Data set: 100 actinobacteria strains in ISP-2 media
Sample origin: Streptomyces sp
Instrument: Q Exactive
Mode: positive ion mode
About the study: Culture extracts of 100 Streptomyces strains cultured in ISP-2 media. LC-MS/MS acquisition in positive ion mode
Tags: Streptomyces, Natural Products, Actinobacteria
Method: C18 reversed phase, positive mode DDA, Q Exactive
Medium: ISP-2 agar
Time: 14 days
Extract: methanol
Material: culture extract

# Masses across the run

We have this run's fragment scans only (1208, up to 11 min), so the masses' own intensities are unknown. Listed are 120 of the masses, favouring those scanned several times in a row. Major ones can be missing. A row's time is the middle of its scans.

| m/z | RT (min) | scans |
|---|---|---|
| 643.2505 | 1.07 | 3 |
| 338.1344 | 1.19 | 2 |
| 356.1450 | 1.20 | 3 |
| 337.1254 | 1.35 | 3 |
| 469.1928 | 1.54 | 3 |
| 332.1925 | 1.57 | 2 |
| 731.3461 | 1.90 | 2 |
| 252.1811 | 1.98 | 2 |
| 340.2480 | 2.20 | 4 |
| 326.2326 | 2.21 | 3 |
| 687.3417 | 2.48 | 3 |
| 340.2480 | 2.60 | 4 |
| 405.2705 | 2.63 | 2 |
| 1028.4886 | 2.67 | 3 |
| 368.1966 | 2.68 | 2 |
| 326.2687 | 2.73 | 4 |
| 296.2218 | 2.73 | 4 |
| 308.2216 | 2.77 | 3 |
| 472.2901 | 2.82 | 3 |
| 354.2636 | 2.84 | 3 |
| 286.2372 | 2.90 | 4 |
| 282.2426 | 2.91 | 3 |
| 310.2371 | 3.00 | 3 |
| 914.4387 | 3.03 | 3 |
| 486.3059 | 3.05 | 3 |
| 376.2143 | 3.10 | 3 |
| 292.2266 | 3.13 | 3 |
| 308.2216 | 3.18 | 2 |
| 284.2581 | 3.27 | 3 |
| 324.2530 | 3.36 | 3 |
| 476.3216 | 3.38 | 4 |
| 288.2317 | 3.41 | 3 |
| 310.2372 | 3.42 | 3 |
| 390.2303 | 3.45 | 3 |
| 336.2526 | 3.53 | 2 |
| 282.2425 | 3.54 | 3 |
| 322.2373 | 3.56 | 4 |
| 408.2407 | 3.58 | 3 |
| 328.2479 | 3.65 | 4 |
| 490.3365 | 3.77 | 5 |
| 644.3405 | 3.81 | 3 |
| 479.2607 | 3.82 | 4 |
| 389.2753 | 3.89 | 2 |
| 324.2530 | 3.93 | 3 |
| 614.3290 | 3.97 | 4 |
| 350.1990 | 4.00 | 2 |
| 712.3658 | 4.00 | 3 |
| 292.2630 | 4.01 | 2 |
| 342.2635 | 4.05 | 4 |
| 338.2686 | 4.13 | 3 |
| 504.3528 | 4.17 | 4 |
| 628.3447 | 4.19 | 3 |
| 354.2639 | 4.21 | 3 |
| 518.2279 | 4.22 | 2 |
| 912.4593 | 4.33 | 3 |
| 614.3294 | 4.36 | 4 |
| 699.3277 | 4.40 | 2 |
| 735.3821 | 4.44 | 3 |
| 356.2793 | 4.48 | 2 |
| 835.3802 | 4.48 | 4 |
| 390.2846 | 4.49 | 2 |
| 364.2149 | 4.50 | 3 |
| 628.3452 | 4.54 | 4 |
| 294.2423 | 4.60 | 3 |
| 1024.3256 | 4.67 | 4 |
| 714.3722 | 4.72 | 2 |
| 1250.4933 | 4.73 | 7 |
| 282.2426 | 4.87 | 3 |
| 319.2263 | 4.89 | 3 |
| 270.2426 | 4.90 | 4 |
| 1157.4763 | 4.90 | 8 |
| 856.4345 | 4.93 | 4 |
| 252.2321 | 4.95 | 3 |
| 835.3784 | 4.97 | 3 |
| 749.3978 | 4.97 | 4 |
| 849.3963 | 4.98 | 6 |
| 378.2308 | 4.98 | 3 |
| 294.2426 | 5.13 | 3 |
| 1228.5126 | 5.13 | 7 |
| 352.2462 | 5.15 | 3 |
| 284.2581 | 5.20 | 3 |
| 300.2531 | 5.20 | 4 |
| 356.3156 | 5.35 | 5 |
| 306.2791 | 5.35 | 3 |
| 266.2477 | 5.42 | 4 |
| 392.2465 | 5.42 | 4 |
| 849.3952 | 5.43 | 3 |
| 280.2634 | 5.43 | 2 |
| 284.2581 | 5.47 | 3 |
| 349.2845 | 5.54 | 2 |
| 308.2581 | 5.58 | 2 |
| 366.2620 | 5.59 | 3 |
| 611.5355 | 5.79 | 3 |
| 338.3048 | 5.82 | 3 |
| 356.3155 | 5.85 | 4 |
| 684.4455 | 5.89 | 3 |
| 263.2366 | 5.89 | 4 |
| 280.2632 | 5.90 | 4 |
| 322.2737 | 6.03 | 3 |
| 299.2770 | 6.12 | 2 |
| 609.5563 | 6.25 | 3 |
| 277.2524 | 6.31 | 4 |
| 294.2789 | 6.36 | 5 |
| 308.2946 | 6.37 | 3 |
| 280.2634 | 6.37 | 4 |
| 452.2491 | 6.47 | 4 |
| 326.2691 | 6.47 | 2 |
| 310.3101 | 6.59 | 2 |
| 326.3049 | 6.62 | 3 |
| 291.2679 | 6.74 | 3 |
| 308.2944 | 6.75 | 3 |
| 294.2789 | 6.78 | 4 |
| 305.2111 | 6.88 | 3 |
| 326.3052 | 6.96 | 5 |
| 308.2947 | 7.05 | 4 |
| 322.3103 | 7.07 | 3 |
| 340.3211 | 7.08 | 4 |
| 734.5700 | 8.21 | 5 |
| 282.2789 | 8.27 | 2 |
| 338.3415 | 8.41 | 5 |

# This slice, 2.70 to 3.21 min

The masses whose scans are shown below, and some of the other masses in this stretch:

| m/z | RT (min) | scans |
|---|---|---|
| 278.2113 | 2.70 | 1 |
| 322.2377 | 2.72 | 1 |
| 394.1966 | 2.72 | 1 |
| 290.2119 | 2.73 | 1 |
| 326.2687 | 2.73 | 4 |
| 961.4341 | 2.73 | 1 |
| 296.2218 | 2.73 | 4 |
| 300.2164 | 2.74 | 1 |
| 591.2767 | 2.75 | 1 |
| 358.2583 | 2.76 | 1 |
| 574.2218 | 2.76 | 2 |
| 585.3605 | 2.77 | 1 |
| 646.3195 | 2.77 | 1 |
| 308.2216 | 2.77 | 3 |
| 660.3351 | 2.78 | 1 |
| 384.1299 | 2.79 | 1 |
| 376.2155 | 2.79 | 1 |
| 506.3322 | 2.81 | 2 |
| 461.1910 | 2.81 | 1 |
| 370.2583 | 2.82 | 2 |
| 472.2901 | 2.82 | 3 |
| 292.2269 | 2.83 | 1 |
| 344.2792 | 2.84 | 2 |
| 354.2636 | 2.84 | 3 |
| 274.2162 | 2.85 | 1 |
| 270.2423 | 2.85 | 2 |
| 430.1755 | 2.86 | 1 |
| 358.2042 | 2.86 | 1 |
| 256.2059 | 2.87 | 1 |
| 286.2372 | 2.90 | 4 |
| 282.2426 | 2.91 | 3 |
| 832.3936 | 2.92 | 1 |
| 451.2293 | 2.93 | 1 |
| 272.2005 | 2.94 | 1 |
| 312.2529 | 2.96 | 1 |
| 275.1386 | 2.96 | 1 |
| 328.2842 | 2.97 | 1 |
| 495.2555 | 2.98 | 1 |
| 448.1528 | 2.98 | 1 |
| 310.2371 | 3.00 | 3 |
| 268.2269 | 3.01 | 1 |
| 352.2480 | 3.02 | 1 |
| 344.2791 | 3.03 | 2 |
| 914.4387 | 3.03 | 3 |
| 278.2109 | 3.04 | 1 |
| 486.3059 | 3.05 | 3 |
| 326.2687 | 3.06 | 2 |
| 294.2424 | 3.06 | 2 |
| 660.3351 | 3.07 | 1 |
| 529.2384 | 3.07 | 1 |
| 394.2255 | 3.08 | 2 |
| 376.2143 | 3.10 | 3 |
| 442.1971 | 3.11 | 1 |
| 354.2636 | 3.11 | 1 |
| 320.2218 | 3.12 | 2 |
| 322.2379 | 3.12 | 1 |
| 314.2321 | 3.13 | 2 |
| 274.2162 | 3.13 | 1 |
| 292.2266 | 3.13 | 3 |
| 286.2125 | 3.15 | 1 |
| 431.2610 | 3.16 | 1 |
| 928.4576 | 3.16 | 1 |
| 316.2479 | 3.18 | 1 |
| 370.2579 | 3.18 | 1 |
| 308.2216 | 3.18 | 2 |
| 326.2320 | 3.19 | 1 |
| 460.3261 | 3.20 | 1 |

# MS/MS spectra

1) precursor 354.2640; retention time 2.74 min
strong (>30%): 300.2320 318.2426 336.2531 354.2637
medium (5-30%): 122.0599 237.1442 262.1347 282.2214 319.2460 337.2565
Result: Likely formula C20H35NO4 ([M+H]+, ion C20H36NO4+).
Assigned peaks:
  354.2637 = C20H36NO4+ (precursor)
  336.2531 = C20H34NO3+ loss of H2O
  318.2426 = C20H32NO2+ loss of 2 H2O
  300.2320 = C20H30NO+ loss of 3 H2O
  282.2214 = C20H28N+
  122.0599 = C7H8NO+

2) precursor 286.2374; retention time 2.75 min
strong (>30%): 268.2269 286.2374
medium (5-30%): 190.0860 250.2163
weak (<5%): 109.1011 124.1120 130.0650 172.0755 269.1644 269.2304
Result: Likely formula C16H31NO3 ([M+H]+, ion C16H32NO3+).
Assigned peaks:
  286.2374 = C16H32NO3+ (precursor)
  268.2269 = C16H30NO2+ loss of H2O
  250.2163 = C16H28NO+ loss of 2 H2O
  124.1120 = C8H14N+
  109.1011 = C8H13+

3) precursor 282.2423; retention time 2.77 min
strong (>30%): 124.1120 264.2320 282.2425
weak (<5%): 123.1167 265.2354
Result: Ion formula C17H32NO2+; adduct and structure open.
Assigned peaks:
  282.2425 = C17H32NO2+ (precursor)
  264.2320 = C17H30NO+ loss of H2O
  124.1120 = C8H14N+
  123.1167 = C9H15+

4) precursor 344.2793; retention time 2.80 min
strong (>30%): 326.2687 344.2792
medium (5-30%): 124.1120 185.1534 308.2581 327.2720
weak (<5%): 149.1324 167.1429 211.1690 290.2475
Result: Ion formula C19H38NO4+; adduct and structure open.
Assigned peaks:
  344.2792 = C19H38NO4+ (precursor)
  326.2687 = C19H36NO3+ loss of H2O
  308.2581 = C19H34NO2+ loss of 2 H2O
  290.2475 = C19H32NO+ loss of 3 H2O
  211.1690 = C13H23O2+
  185.1534 = C11H21O2+
  167.1429 = C11H19O+
  149.1324 = C11H17+
  124.1120 = C8H14N+

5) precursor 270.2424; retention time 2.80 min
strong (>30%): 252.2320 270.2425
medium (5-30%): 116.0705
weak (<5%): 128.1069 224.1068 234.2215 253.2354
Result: Likely formula C16H31NO2 ([M+H]+, ion C16H32NO2+).
Candidates for C16H31NO2 [M+H]+, with the chance of each:
  CCCCCCCC1CC(O)CC2(CCCCN2)O1 (in silico), p=0.12
  something else, p=0.88
Assigned peaks:
  270.2425 = C16H32NO2+ (precursor)
  252.2320 = C16H30NO+ loss of H2O
  234.2215 = C16H28N+ loss of 2 H2O
  128.1069 = C7H14NO+
  116.0705 = C5H10NO2+

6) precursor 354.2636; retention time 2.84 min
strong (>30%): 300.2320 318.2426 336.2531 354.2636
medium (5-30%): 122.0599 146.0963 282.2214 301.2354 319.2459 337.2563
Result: Likely formula C20H35NO4 ([M+H]+, ion C20H36NO4+).
Assigned peaks:
  354.2636 = C20H36NO4+ (precursor)
  336.2531 = C20H34NO3+ loss of H2O
  318.2426 = C20H32NO2+ loss of 2 H2O
  300.2320 = C20H30NO+ loss of 3 H2O
  282.2214 = C20H28N+
  146.0963 = C10H12N+
  122.0599 = C7H8NO+

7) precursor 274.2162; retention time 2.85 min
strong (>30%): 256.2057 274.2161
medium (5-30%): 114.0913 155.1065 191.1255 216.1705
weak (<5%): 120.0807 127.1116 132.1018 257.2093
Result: Likely formula C18H27NO ([M+H]+, ion C18H28NO+).
Assigned peaks:
  274.2161 = C18H28NO+ (precursor)
  256.2057 = C18H26N+ loss of H2O
  127.1116 = C8H15O+
  120.0807 = C8H10N+
  114.0913 = C6H12NO+

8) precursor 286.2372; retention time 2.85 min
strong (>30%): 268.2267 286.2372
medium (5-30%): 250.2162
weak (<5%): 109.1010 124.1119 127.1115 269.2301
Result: Likely formula C16H31NO3 ([M+H]+, ion C16H32NO3+).
Assigned peaks:
  286.2372 = C16H32NO3+ (precursor)
  268.2267 = C16H30NO2+ loss of H2O
  250.2162 = C16H28NO+ loss of 2 H2O
  127.1115 = C8H15O+
  124.1119 = C8H14N+
  109.1010 = C8H13+

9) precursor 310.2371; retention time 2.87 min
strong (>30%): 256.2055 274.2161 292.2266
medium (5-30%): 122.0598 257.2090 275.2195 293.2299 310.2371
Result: Ion formula C18H32NO3+; adduct and structure open.
Assigned peaks:
  310.2371 = C18H32NO3+ (precursor)
  292.2266 = C18H30NO2+ loss of H2O
  274.2161 = C18H28NO+ loss of 2 H2O
  256.2055 = C18H26N+ loss of 3 H2O
  122.0598 = C7H8NO+

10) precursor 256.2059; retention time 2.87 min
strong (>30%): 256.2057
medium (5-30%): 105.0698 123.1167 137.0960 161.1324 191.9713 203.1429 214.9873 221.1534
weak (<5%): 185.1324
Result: Ion formula probably C18H26N+. This ion alone may not settle the call.

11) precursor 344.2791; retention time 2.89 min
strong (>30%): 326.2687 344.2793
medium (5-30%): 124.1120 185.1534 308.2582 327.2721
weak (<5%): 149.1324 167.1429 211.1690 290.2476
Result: Ion formula C19H38NO4+; adduct and structure open.
Assigned peaks:
  344.2793 = C19H38NO4+ (precursor)
  326.2687 = C19H36NO3+ loss of H2O
  308.2582 = C19H34NO2+ loss of 2 H2O
  290.2476 = C19H32NO+ loss of 3 H2O
  211.1690 = C13H23O2+
  185.1534 = C11H21O2+
  167.1429 = C11H19O+
  149.1324 = C11H17+
  124.1120 = C8H14N+

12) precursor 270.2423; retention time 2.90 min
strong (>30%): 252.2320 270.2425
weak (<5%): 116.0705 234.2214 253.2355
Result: Likely formula C16H31NO2 ([M+H]+, ion C16H32NO2+).
Candidates for C16H31NO2 [M+H]+, with the chance of each:
  CCCCCCCC1CC(O)CC2(CCCCN2)O1 (in silico), p=0.12
  something else, p=0.88
Assigned peaks:
  270.2425 = C16H32NO2+ (precursor)
  252.2320 = C16H30NO+ loss of H2O
  234.2214 = C16H28N+ loss of 2 H2O
  116.0705 = C5H10NO2+

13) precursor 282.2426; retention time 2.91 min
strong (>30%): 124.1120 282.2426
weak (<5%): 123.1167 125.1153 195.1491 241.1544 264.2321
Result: Ion formula C17H32NO2+; adduct and structure open.
Assigned peaks:
  282.2426 = C17H32NO2+ (precursor)
  264.2321 = C17H30NO+ loss of H2O
  124.1120 = C8H14N+
  123.1167 = C9H15+

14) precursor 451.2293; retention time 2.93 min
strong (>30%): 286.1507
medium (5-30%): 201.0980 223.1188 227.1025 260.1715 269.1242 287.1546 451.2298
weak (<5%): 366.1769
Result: No formula scored well. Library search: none.

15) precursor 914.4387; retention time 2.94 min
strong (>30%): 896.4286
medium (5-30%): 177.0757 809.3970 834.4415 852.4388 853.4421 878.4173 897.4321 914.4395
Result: Losses from the precursor: H2O to 896.4286, 2 H2O to 878.4173. No formula scored well. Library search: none.

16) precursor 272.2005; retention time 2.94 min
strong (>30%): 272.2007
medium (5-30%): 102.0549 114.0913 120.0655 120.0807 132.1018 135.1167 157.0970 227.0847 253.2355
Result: Ion formula probably C18H26NO+. Possibly formed in the source.

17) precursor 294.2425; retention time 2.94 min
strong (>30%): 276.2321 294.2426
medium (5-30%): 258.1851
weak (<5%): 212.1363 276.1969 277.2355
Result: Ion formula probably C18H32NO2+.
Assigned peaks:
  294.2426 = C18H32NO2+ (precursor)
  276.2321 = C18H30NO+ loss of H2O

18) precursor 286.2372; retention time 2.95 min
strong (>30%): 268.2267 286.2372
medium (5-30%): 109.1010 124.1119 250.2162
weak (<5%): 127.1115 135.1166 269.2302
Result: Likely formula C16H31NO3 ([M+H]+, ion C16H32NO3+).
Assigned peaks:
  286.2372 = C16H32NO3+ (precursor)
  268.2267 = C16H30NO2+ loss of H2O
  250.2162 = C16H28NO+ loss of 2 H2O
  135.1166 = C10H15+
  127.1115 = C8H15O+
  124.1119 = C8H14N+
  109.1010 = C8H13+

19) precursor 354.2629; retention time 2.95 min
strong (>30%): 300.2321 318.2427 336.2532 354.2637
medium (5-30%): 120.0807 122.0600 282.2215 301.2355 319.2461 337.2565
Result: Likely formula C20H35NO4 ([M+H]+, ion C20H36NO4+).
Assigned peaks:
  354.2637 = C20H36NO4+ (precursor)
  336.2532 = C20H34NO3+ loss of H2O
  318.2427 = C20H32NO2+ loss of 2 H2O
  300.2321 = C20H30NO+ loss of 3 H2O
  282.2215 = C20H28N+
  122.0600 = C7H8NO+
  120.0807 = C8H10N+

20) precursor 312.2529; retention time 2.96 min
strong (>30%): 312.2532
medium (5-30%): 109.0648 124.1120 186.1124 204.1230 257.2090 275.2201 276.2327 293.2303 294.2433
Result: Ion formula C18H34NO3+; adduct and structure open.
Assigned peaks:
  312.2532 = C18H34NO3+ (precursor)
  294.2433 = C18H32NO2+ loss of H2O
  276.2327 = C18H30NO+ loss of 2 H2O
  186.1124 = C9H16NO3+
  124.1120 = C8H14N+
  109.0648 = C7H9O+

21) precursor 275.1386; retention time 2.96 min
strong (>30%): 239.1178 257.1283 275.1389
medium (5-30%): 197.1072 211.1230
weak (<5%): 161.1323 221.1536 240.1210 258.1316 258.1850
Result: Likely formula C15H18N2O3 ([M+H]+, ion C15H19N2O3+).
Assigned peaks:
  275.1389 = C15H19N2O3+ (precursor)
  257.1283 = C15H17N2O2+ loss of H2O
  239.1178 = C15H15N2O+ loss of 2 H2O
  211.1230 = C14H15N2+ loss of CH2O2 + H2O
  197.1072 = C13H13N2+ loss of C2H6O3
  161.1323 = C12H17+

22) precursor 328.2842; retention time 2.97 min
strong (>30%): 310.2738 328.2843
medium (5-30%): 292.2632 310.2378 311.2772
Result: Likely formula C19H37NO3 ([M+H]+, ion C19H38NO3+).
Assigned peaks:
  328.2843 = C19H38NO3+ (precursor)
  310.2738 = C19H36NO2+ loss of H2O
  292.2632 = C19H34NO+ loss of 2 H2O

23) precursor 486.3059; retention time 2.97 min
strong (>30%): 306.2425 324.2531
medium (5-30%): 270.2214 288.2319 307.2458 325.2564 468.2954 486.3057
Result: Likely formula C25H43NO8 ([M+H]+, ion C25H44NO8+).
Assigned peaks:
  486.3057 = C25H44NO8+ (precursor)
  468.2954 = C25H42NO7+ loss of H2O
  324.2531 = C19H34NO3+
  306.2425 = C19H32NO2+
  288.2319 = C19H30NO+

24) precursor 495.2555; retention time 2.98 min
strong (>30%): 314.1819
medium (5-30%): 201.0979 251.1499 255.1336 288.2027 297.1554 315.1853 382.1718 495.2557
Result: No formula scored well. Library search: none.

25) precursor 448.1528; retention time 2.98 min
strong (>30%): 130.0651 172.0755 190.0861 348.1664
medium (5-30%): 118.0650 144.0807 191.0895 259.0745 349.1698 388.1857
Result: Low-mass fragments fit 144.0807 C10H10N+, 130.0651 C9H8N+, 118.0650 C8H8N+. Often a marker: 130.0651 (indole methylene); isomers are possible. Formula candidates: C21H26N3O6S+, score 0.24. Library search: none.

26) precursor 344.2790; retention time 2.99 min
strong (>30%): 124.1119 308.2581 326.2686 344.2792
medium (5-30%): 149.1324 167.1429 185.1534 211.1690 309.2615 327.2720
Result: Ion formula C19H38NO4+; adduct and structure open.
Assigned peaks:
  344.2792 = C19H38NO4+ (precursor)
  326.2686 = C19H36NO3+ loss of H2O
  308.2581 = C19H34NO2+ loss of 2 H2O
  211.1690 = C13H23O2+
  185.1534 = C11H21O2+
  167.1429 = C11H19O+
  149.1324 = C11H17+
  124.1119 = C8H14N+

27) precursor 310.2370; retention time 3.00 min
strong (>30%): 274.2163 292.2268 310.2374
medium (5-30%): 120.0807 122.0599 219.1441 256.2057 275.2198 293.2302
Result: Likely formula C18H31NO3 ([M+H]+, ion C18H32NO3+).
Assigned peaks:
  310.2374 = C18H32NO3+ (precursor)
  292.2268 = C18H30NO2+ loss of H2O
  274.2163 = C18H28NO+ loss of 2 H2O
  256.2057 = C18H26N+ loss of 3 H2O
  122.0599 = C7H8NO+
  120.0807 = C8H10N+

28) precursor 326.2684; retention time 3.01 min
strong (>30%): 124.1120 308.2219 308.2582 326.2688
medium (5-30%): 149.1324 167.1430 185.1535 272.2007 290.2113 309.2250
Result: Likely formula C19H35NO3 ([M+H]+, ion C19H36NO3+).
Assigned peaks:
  326.2688 = C19H36NO3+ (precursor)
  308.2582 = C19H34NO2+ loss of H2O
  185.1535 = C11H21O2+
  167.1430 = C11H19O+
  149.1324 = C11H17+
  124.1120 = C8H14N+

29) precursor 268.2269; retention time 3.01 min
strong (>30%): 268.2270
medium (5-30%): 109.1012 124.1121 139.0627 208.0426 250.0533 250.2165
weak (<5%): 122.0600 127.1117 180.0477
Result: Ion formula C16H30NO2+; adduct and structure open.
Assigned peaks:
  268.2270 = C16H30NO2+ (precursor)
  250.2165 = C16H28NO+ loss of H2O
  127.1117 = C8H15O+
  124.1121 = C8H14N+
  122.0600 = C7H8NO+
  109.1012 = C8H13+

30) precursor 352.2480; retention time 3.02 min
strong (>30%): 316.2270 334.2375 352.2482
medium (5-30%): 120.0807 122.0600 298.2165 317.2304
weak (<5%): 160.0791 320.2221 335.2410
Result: Likely formula C20H33NO4 ([M+H]+, ion C20H34NO4+).
Assigned peaks:
  352.2482 = C20H34NO4+ (precursor)
  334.2375 = C20H32NO3+ loss of H2O
  320.2221 = C19H30NO3+ loss of CH4O
  316.2270 = C20H30NO2+ loss of 2 H2O
  298.2165 = C20H28NO+ loss of 3 H2O
  122.0600 = C7H8NO+
  120.0807 = C8H10N+

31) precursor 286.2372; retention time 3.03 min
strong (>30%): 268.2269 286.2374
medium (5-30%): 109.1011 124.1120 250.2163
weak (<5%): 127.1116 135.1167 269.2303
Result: Likely formula C16H31NO3 ([M+H]+, ion C16H32NO3+).
Assigned peaks:
  286.2374 = C16H32NO3+ (precursor)
  268.2269 = C16H30NO2+ loss of H2O
  250.2163 = C16H28NO+ loss of 2 H2O
  135.1167 = C10H15+
  127.1116 = C8H15O+
  124.1120 = C8H14N+
  109.1011 = C8H13+

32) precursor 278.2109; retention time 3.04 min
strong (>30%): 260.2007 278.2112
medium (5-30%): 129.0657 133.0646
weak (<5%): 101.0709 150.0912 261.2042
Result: Likely formula C17H27NO2 ([M+H]+, ion C17H28NO2+).
Assigned peaks:
  278.2112 = C17H28NO2+ (precursor)
  260.2007 = C17H26NO+ loss of H2O
  150.0912 = C9H12NO+
  133.0646 = C9H9O+

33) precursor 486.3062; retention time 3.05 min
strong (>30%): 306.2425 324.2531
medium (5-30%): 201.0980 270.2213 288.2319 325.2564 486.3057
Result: Likely formula C25H43NO8 ([M+H]+, ion C25H44NO8+).
Assigned peaks:
  486.3057 = C25H44NO8+ (precursor)
  324.2531 = C19H34NO3+
  306.2425 = C19H32NO2+
  288.2319 = C19H30NO+

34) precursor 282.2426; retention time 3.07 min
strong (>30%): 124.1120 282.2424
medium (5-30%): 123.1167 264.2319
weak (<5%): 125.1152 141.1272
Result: Ion formula C17H32NO2+; adduct and structure open.
Assigned peaks:
  282.2424 = C17H32NO2+ (precursor)
  264.2319 = C17H30NO+ loss of H2O
  141.1272 = C9H17O+
  124.1120 = C8H14N+
  123.1167 = C9H15+

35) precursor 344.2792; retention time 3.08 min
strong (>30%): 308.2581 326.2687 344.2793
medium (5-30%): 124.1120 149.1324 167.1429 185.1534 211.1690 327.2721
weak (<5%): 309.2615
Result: Ion formula C19H38NO4+; adduct and structure open.
Assigned peaks:
  344.2793 = C19H38NO4+ (precursor)
  326.2687 = C19H36NO3+ loss of H2O
  308.2581 = C19H34NO2+ loss of 2 H2O
  211.1690 = C13H23O2+
  185.1534 = C11H21O2+
  167.1429 = C11H19O+
  149.1324 = C11H17+
  124.1120 = C8H14N+

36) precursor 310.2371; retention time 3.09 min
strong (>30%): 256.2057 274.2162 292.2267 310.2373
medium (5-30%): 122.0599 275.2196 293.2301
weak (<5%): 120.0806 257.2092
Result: Likely formula C18H31NO3 ([M+H]+, ion C18H32NO3+).
Assigned peaks:
  310.2373 = C18H32NO3+ (precursor)
  292.2267 = C18H30NO2+ loss of H2O
  274.2162 = C18H28NO+ loss of 2 H2O
  256.2057 = C18H26N+ loss of 3 H2O
  122.0599 = C7H8NO+
  120.0806 = C8H10N+

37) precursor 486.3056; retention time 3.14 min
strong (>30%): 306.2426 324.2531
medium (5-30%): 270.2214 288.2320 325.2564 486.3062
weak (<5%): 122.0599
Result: Likely formula C25H43NO8 ([M+H]+, ion C25H44NO8+).
Assigned peaks:
  486.3062 = C25H44NO8+ (precursor)
  324.2531 = C19H34NO3+
  306.2426 = C19H32NO2+
  288.2320 = C19H30NO+
  122.0599 = C7H8NO+

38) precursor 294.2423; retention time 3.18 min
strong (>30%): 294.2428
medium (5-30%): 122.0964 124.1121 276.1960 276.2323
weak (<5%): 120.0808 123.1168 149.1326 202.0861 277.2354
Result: Ion formula C18H32NO2+; adduct and structure open.
Assigned peaks:
  294.2428 = C18H32NO2+ (precursor)
  276.2323 = C18H30NO+ loss of H2O
  149.1326 = C11H17+
  124.1121 = C8H14N+
  123.1168 = C9H15+
  122.0964 = C8H12N+
  120.0808 = C8H10N+

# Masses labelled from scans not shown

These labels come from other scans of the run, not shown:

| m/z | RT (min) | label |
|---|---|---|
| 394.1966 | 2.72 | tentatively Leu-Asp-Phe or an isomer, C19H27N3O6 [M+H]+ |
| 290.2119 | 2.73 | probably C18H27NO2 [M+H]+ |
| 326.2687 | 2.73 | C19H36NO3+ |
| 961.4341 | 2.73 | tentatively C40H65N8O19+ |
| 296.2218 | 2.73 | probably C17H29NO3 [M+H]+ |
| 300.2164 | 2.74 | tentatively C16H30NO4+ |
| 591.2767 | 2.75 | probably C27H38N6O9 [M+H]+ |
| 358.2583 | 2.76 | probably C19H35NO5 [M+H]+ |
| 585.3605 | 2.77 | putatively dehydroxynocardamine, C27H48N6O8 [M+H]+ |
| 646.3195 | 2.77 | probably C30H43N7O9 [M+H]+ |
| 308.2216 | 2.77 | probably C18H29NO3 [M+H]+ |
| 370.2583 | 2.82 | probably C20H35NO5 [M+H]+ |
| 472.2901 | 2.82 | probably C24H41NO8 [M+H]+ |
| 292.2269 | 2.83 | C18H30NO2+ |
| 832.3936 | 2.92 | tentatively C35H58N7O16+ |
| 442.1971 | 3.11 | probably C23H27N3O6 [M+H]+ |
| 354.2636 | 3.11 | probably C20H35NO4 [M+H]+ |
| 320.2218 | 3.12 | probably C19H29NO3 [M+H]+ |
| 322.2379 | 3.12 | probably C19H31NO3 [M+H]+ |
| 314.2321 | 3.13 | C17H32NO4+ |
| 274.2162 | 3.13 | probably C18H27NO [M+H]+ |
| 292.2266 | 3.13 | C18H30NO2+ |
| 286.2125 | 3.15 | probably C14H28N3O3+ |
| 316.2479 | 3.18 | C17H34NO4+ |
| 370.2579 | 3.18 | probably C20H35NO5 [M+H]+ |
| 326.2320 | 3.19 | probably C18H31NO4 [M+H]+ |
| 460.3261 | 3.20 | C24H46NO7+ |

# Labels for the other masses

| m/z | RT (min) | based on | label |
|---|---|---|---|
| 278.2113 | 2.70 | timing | probably [M+H-H2O]+ of the molecule that gives 296.2218 (C17H29NO3) |
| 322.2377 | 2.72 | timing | probably [M+H-2H2O]+ of the molecule that gives 358.2583 (C19H35NO5) |
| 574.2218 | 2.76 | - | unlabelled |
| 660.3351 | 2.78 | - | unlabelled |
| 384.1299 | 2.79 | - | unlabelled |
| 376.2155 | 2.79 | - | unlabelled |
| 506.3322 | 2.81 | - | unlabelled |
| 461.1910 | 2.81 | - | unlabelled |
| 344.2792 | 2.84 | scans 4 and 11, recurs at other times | C19H38NO4+ (perhaps background, or a peak's tail) |
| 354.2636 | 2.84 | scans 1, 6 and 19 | probably C20H35NO4 [M+H]+ |
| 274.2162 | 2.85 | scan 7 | probably C18H27NO [M+H]+ |
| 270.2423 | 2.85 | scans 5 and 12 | probably C16H31NO2 [M+H]+ |
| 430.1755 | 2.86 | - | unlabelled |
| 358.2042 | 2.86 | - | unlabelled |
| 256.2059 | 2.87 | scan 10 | tentatively C18H26N+ |
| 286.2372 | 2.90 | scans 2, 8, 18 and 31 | probably C16H31NO3 [M+H]+ |
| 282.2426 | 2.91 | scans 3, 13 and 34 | C17H32NO2+ |
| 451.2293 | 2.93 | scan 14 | unlabelled |
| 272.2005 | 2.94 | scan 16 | tentatively C18H26NO+ |
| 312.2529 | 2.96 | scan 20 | C18H34NO3+ |
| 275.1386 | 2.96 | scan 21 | probably C15H18N2O3 [M+H]+ |
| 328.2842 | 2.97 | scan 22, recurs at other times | probably C19H37NO3 [M+H]+ (perhaps background, or a peak's tail) |
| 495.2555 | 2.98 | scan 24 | unlabelled |
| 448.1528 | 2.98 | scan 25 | unlabelled |
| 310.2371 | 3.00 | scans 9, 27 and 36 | probably C18H31NO3 [M+H]+ |
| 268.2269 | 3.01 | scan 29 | C16H30NO2+ |
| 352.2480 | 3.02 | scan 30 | probably C20H33NO4 [M+H]+ |
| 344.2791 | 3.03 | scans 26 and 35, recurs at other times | C19H38NO4+ (perhaps background, or a peak's tail) |
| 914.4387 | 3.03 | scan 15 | unlabelled |
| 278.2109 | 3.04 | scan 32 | probably C17H27NO2 [M+H]+ |
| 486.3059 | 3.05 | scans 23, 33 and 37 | probably C25H43NO8 [M+H]+ |
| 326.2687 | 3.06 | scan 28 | probably C19H35NO3 [M+H]+ |
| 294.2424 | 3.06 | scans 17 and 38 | tentatively C18H32NO2+ |
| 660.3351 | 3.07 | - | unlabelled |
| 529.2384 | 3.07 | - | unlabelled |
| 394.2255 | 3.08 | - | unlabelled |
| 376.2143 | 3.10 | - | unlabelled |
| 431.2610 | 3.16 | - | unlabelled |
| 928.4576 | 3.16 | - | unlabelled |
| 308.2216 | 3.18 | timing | probably [M+H-H2O]+ of the molecule that gives 326.2320 (C18H31NO4) |

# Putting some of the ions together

- At 2.73 min, 2 masses probably come from one molecule, C17H29NO3: 296.2218 [M+H]+ and 278.2113 [M+H-H2O]+.
- At 2.76 min, 2 masses probably come from one molecule, C19H35NO5: 358.2583 [M+H]+ and 322.2377 [M+H-2H2O]+.
- At 3.19 min, 2 masses probably come from one molecule, C18H31NO4: 326.2320 [M+H]+ and 308.2216 [M+H-H2O]+.